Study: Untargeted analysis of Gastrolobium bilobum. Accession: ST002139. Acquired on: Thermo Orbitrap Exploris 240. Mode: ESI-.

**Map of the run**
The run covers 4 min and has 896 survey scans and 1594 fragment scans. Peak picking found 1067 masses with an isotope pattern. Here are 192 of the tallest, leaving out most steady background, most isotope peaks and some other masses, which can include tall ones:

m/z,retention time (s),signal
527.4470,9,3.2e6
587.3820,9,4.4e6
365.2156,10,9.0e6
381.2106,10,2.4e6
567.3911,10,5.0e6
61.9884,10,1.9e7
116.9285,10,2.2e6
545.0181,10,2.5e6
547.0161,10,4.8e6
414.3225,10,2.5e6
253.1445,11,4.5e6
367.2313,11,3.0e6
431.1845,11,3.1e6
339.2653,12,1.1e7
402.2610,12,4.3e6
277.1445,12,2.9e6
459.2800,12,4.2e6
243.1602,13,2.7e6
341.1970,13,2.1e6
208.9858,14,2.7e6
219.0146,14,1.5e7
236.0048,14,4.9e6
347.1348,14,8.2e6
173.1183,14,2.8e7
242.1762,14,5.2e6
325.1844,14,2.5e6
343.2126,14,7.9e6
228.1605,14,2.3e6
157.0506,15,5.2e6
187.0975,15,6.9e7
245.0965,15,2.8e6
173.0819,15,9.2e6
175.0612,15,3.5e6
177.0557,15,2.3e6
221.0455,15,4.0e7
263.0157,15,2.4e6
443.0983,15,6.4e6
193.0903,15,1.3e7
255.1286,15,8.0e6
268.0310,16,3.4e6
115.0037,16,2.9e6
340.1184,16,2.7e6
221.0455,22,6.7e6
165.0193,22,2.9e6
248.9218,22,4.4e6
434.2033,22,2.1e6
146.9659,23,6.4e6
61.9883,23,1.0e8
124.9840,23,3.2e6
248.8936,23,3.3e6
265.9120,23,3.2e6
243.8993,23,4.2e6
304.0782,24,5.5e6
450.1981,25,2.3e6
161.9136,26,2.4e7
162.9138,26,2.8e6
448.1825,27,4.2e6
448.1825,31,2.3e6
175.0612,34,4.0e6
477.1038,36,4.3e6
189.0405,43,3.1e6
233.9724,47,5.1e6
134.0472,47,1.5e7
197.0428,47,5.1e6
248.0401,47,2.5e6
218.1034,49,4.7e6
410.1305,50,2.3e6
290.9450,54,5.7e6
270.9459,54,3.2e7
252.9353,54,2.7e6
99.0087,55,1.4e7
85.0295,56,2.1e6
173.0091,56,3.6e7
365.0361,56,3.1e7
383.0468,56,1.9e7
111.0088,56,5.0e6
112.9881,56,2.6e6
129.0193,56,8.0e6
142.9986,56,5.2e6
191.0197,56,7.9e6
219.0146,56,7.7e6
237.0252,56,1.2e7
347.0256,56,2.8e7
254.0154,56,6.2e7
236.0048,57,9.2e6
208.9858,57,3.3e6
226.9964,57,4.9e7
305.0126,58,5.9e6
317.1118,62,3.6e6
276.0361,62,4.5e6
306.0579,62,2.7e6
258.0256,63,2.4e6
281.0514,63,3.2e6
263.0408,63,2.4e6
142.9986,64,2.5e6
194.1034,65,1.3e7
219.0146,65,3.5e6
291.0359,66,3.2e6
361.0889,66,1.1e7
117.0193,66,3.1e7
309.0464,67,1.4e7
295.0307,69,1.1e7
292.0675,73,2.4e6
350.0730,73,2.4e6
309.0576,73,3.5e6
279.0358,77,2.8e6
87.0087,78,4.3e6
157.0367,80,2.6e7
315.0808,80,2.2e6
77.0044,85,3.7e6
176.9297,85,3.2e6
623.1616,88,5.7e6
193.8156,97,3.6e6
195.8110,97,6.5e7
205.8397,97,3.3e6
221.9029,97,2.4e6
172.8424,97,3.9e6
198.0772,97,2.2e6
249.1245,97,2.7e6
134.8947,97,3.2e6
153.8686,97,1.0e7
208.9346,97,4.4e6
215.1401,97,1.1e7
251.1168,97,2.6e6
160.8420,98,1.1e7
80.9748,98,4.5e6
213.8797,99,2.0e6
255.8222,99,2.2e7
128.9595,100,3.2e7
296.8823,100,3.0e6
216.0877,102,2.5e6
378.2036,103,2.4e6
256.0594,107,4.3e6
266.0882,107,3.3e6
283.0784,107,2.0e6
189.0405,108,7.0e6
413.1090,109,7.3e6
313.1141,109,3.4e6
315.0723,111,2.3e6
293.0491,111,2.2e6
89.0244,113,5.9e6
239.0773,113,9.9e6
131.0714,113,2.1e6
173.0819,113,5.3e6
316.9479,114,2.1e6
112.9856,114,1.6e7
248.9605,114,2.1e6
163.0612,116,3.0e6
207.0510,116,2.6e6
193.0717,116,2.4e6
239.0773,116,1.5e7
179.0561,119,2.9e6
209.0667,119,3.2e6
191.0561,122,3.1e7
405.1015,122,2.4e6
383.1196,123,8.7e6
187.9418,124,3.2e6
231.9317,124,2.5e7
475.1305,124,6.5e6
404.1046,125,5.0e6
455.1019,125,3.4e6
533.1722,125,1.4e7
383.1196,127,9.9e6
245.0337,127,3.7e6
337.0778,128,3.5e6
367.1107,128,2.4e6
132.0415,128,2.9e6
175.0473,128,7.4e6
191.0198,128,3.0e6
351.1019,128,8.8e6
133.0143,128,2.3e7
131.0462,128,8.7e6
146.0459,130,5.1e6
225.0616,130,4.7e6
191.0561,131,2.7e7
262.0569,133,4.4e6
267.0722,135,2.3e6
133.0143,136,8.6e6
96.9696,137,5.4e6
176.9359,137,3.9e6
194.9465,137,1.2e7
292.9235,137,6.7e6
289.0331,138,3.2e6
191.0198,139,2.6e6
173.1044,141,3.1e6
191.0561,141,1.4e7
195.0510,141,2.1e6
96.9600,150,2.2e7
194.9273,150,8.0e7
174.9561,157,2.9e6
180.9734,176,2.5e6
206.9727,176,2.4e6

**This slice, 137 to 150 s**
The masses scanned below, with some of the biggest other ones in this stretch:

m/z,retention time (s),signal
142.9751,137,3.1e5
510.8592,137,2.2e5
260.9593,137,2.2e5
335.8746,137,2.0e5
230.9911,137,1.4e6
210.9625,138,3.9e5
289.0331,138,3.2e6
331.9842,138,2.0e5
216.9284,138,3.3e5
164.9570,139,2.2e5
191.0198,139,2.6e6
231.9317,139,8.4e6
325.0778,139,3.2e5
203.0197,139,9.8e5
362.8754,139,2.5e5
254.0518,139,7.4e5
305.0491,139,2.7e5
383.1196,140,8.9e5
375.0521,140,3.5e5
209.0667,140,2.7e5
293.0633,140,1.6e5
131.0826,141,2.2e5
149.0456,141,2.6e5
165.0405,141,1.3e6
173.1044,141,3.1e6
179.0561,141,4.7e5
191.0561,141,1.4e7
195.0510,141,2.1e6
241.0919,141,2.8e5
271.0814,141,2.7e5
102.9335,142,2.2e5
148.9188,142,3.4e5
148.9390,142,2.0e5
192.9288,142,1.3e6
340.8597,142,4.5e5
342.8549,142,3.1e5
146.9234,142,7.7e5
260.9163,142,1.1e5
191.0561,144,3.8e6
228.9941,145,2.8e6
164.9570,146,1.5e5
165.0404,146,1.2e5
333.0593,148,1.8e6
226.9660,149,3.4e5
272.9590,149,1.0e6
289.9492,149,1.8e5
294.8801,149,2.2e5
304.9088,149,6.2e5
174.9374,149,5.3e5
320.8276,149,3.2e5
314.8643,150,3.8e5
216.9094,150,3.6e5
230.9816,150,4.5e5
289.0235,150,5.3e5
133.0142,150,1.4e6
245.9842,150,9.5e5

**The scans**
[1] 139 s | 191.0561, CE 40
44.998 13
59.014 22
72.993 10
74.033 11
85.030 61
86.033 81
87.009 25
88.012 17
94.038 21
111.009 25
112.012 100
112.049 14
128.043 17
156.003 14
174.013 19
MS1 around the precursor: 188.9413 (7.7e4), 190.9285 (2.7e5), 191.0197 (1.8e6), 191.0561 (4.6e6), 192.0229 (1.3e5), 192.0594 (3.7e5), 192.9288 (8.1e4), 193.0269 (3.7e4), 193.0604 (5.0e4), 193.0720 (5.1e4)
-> Ion formula C7H11O6-; adduct and structure open. Much of the strong signal is not assigned to this ion.

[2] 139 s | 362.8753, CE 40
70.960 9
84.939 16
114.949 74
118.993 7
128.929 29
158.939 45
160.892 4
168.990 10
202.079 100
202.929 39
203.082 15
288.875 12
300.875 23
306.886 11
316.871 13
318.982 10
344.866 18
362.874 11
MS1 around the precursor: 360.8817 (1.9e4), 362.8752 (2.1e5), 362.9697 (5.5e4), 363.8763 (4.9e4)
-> Likely inorganic or metal-containing ion. Confidence 0.80.

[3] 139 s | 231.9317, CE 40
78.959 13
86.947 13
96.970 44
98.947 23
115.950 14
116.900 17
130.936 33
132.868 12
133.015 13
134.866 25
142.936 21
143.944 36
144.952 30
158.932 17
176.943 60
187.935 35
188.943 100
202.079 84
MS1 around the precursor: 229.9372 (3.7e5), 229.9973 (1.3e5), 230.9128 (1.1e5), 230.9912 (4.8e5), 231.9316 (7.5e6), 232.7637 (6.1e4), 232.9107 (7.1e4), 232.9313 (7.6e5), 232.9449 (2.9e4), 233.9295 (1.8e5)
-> Likely inorganic or metal-containing ion. Confidence 0.80.

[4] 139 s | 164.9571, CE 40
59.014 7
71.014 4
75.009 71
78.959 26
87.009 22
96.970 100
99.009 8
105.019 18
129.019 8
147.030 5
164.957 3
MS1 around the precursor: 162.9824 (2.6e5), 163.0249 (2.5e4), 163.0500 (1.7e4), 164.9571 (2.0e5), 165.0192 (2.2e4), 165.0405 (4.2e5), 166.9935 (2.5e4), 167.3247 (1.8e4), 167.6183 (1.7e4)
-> [M+Na-2H]- of CH5O6P; best candidate, uncertain: dihydroxymethyl dihydrogen phosphate, O=P(O)(O)OC(O)O. Another ion of the same compound would help confirm this. Confidence 0.64. The spectrum may be mixed.
Peak assignments:
- 78.959 O3P- (loss of CH3NaO3)
- 96.970 H2O4P- (loss of CHNaO2)
- 164.957 CH3NaO6P- (precursor)

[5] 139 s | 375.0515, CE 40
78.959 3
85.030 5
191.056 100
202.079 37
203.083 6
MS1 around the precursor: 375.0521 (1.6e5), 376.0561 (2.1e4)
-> Ranked ion formulas (unconfirmed): C13H17N2O7P2-, score 0.67. The first would be C13H18N2O7P2 as [M-H]-. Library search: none.

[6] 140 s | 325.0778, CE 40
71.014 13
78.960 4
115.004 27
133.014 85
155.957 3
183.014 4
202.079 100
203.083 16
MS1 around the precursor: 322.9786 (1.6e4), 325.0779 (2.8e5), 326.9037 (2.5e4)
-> No formula scored well. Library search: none.

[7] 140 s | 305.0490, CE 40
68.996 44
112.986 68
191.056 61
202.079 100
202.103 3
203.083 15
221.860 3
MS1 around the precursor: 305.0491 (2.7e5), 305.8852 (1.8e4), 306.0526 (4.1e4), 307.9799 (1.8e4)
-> Elutes with scan 1, and the two masses fit one molecule, C7H12O6, as [M-H]- there and [M+CF3COO]- here. So this ion is probably C9H12F3O8-.
Peak assignments:
- 68.996 CF3-
- 112.986 C2F3O2- (loss of C7H12O6)
- 191.056 C7H11O6- (loss of C2HF3O2)

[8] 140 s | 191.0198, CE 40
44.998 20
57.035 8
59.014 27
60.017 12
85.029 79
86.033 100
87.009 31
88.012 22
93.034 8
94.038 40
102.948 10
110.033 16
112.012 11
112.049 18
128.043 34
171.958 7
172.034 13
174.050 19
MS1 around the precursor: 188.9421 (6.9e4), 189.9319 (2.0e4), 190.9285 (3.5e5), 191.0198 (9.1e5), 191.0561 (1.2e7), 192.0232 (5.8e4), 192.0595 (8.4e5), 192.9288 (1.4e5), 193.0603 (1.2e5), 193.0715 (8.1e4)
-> Likely formula C6H8O7 ([M-H]-, ion C6H7O7-). Much of the strong signal is not assigned to this ion. The spectrum may be mixed.

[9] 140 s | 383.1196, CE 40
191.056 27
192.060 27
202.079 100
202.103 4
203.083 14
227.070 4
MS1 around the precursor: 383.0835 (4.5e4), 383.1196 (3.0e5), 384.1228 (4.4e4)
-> Elutes with scan 1, and the two masses fit one molecule, C7H12O6, as [M-H]- there and [2M-H]- here. So this ion is probably C14H23O12-.

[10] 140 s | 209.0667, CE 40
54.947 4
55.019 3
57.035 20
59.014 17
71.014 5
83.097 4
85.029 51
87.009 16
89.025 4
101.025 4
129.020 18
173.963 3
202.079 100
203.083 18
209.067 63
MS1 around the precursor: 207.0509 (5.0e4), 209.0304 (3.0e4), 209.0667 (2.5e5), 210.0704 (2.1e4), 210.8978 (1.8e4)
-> Ion formula C7H13O7-; adduct and structure open. Confidence 1.00.
Peak assignments:
- 57.035 C3H5O- (loss of C4H8O6)
- 59.014 C2H3O2- (loss of C5H10O5)
- 71.014 C3H3O2- (loss of C4H10O5)
- 85.029 C4H5O2- (loss of C3H8O5)
- 87.009 C3H3O3- (loss of C4H10O4)
- 129.020 C5H5O4-
- 209.067 C7H13O7- (precursor)

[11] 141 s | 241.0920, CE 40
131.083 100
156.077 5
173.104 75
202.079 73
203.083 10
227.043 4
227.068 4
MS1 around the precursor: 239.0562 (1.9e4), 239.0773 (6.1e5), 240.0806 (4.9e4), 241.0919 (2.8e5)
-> Likely formula C6H14N4O2 ([M-H+HCOONa]-, ion C7H14N4NaO4-). Another ion of the same compound would help confirm this. Confidence 0.71.
Peak assignments:
- 131.083 C5H11N2O2- (loss of C2H3N2NaO2)
- 156.077 C6H10N3O2- (loss of CH4NNaO2)
- 173.104 C6H13N4O2- (loss of CHNaO2)

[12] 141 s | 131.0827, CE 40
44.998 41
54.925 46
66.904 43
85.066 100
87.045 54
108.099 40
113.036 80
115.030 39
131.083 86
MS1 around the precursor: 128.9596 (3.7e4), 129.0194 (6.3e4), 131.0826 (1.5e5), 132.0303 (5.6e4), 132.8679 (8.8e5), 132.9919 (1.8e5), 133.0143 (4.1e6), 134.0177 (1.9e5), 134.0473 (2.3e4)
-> Comes out with scan 11, whose fragments include this mass, so it may be a piece broken off in the ion source. From this scan alone: Ion formula probably C5H11N2O2-.

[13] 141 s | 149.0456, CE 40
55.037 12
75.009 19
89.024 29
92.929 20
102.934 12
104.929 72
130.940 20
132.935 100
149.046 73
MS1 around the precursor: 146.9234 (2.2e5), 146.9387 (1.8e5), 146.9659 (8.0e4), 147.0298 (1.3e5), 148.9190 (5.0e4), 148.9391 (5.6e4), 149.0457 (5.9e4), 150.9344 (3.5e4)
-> Ion formula probably C5H9O5-. Much of the strong signal is not assigned to this ion. The spectrum may be mixed.

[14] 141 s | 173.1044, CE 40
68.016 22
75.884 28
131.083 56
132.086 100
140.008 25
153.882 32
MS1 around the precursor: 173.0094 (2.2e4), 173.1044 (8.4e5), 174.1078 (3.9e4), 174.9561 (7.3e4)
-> Comes out with scan 11, and together they fit one molecule, C6H14N4O2, as [M-H+HCOONa]- there and [M-H]- here. That would make the ion C6H13N4O2-.

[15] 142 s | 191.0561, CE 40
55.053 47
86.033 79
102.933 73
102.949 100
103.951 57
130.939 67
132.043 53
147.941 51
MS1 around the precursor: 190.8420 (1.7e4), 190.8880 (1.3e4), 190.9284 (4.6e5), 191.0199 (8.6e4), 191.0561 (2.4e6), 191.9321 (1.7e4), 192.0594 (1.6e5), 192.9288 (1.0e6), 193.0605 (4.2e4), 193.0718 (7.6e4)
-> Ion formula probably C7H11O6-. Much of the strong signal is not assigned to this ion.

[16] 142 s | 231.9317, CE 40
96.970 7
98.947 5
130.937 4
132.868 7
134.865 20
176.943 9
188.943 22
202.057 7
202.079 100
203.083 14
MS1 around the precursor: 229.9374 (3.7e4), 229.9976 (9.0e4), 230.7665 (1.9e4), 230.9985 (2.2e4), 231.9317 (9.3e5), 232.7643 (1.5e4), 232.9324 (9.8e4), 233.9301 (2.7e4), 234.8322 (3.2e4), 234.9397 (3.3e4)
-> Likely inorganic or metal-containing ion. Confidence 0.80.

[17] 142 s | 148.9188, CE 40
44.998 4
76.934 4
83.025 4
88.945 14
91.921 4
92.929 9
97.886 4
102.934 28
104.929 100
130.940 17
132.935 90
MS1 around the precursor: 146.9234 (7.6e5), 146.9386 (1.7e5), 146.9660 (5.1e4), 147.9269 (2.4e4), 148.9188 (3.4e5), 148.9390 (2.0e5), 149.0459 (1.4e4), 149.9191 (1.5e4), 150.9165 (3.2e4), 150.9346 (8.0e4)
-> Likely inorganic or metal-containing ion. Confidence 0.80.

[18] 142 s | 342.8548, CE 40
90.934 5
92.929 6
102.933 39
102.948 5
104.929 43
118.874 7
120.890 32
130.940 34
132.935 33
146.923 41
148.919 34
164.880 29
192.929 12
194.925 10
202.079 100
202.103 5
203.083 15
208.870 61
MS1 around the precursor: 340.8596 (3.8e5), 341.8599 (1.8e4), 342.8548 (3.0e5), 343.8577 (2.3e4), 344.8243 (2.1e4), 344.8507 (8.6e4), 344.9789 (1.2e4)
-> Likely inorganic or metal-containing ion. Confidence 0.80.

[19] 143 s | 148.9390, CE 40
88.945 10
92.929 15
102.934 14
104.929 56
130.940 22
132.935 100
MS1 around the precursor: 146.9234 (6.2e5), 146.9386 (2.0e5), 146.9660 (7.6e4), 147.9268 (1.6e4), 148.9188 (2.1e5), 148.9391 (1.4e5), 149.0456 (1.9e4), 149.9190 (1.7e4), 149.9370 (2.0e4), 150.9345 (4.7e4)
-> Likely inorganic or metal-containing ion. Confidence 0.80. The spectrum may be mixed.

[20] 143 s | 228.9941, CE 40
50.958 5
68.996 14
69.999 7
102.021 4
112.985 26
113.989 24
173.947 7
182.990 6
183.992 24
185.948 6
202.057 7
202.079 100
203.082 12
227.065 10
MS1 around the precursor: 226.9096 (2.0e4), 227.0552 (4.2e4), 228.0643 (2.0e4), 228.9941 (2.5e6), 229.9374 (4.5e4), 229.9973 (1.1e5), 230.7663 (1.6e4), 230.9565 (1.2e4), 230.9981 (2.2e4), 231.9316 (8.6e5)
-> Ion formula probably C4H3F6O4-. Much of the strong signal is not assigned to this ion.

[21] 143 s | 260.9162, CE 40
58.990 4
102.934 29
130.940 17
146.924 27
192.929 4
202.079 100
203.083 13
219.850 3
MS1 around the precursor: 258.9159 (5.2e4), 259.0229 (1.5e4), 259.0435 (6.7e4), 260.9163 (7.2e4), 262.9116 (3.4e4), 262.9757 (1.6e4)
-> Likely inorganic or metal-containing ion. Confidence 0.80.

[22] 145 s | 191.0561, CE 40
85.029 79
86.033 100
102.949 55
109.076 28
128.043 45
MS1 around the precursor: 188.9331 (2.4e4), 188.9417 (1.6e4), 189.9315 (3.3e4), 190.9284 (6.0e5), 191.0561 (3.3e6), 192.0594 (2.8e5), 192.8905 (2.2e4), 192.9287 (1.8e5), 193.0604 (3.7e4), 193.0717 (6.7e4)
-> Likely formula C7H12O6 ([M-H]-, ion C7H11O6-). Much of the strong signal is not assigned to this ion.

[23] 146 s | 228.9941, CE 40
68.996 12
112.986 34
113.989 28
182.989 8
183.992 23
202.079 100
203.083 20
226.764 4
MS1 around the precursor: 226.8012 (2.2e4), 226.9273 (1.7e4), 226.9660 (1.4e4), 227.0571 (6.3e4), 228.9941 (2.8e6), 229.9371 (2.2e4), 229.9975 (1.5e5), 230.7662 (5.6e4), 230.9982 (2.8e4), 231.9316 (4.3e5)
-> Ion formula probably C4H3F6O4-. Much of the strong signal is not assigned to this ion.

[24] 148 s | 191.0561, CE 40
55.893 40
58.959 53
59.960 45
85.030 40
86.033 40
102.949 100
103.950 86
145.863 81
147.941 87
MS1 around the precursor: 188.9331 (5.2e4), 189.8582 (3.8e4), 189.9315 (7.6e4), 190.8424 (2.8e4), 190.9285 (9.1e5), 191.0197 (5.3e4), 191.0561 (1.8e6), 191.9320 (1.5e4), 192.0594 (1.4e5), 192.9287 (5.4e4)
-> Likely formula C7H12O6 ([M-H]-, ion C7H11O6-). Much of the strong signal is not assigned to this ion.

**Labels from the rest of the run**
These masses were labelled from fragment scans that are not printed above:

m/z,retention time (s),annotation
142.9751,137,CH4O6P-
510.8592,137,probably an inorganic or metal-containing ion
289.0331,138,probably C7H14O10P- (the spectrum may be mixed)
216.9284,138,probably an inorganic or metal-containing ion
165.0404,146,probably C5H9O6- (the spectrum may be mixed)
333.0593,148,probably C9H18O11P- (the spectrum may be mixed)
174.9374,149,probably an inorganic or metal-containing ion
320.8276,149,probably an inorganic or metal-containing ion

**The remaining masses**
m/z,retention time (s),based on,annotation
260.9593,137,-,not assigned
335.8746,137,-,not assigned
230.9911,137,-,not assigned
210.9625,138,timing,probably [M-H+HCOONa]- of the molecule that gives 164.9570 (tentatively dihydroxymethyl dihydrogen phosphate)
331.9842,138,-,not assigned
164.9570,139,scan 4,"tentatively dihydroxymethyl dihydrogen phosphate, CH5O6P [M+Na-2H]- (the spectrum may be mixed)"
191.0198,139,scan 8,probably C6H8O7 [M-H]- (the spectrum may be mixed)
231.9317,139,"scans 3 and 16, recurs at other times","probably an inorganic or metal-containing ion (perhaps background, or a peak's tail)"
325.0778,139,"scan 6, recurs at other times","not assigned (perhaps background, or a peak's tail)"
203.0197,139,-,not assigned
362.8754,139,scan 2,probably an inorganic or metal-containing ion
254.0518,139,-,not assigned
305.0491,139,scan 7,probably C9H12F3O8-
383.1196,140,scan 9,probably C14H23O12- (the spectrum may be mixed)
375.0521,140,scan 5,not assigned
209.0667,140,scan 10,C7H13O7-
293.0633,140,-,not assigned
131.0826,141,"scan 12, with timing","C5H11N2O2-, probably an in-source fragment of the molecule that gives 241.0919 (C6H14N4O2)"
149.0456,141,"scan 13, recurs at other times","tentatively C5H9O5- (the spectrum may be mixed) (perhaps background, or a peak's tail)"
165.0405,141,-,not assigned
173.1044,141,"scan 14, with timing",probably [M-H]- of the molecule that gives 241.0919 (C6H14N4O2)
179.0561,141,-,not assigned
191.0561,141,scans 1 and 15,probably C7H11O6- (the spectrum may be mixed)
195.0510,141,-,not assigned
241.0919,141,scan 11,probably C6H14N4O2 [M-H+HCOONa]-
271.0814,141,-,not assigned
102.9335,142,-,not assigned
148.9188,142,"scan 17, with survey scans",probably an isotope peak of 146.9234
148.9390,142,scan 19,probably an inorganic or metal-containing ion
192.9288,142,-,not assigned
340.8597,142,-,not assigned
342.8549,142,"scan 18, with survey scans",probably an isotope peak of 340.8597
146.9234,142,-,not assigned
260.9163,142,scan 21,probably an inorganic or metal-containing ion
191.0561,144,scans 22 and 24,probably C7H12O6 [M-H]- (the spectrum may be mixed)
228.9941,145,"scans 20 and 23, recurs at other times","tentatively C4H3F6O4- (the spectrum may be mixed) (perhaps background, or a peak's tail)"
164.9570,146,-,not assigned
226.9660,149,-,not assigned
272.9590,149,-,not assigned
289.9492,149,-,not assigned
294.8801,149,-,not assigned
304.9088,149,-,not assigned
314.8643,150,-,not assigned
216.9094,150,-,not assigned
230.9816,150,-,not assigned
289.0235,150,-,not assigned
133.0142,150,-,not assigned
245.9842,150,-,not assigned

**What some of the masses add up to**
- At 139 s, 2 masses probably come from one molecule, tentatively dihydroxymethyl dihydrogen phosphate (CH5O6P): 164.9570 [M+Na-2H]- and 210.9625 [M-H+HCOONa]-.
- At 141 s, 3 masses probably come from one molecule, C6H14N4O2: 241.0919 [M-H+HCOONa]-, 173.1044 [M-H]- and 131.0826 fragment.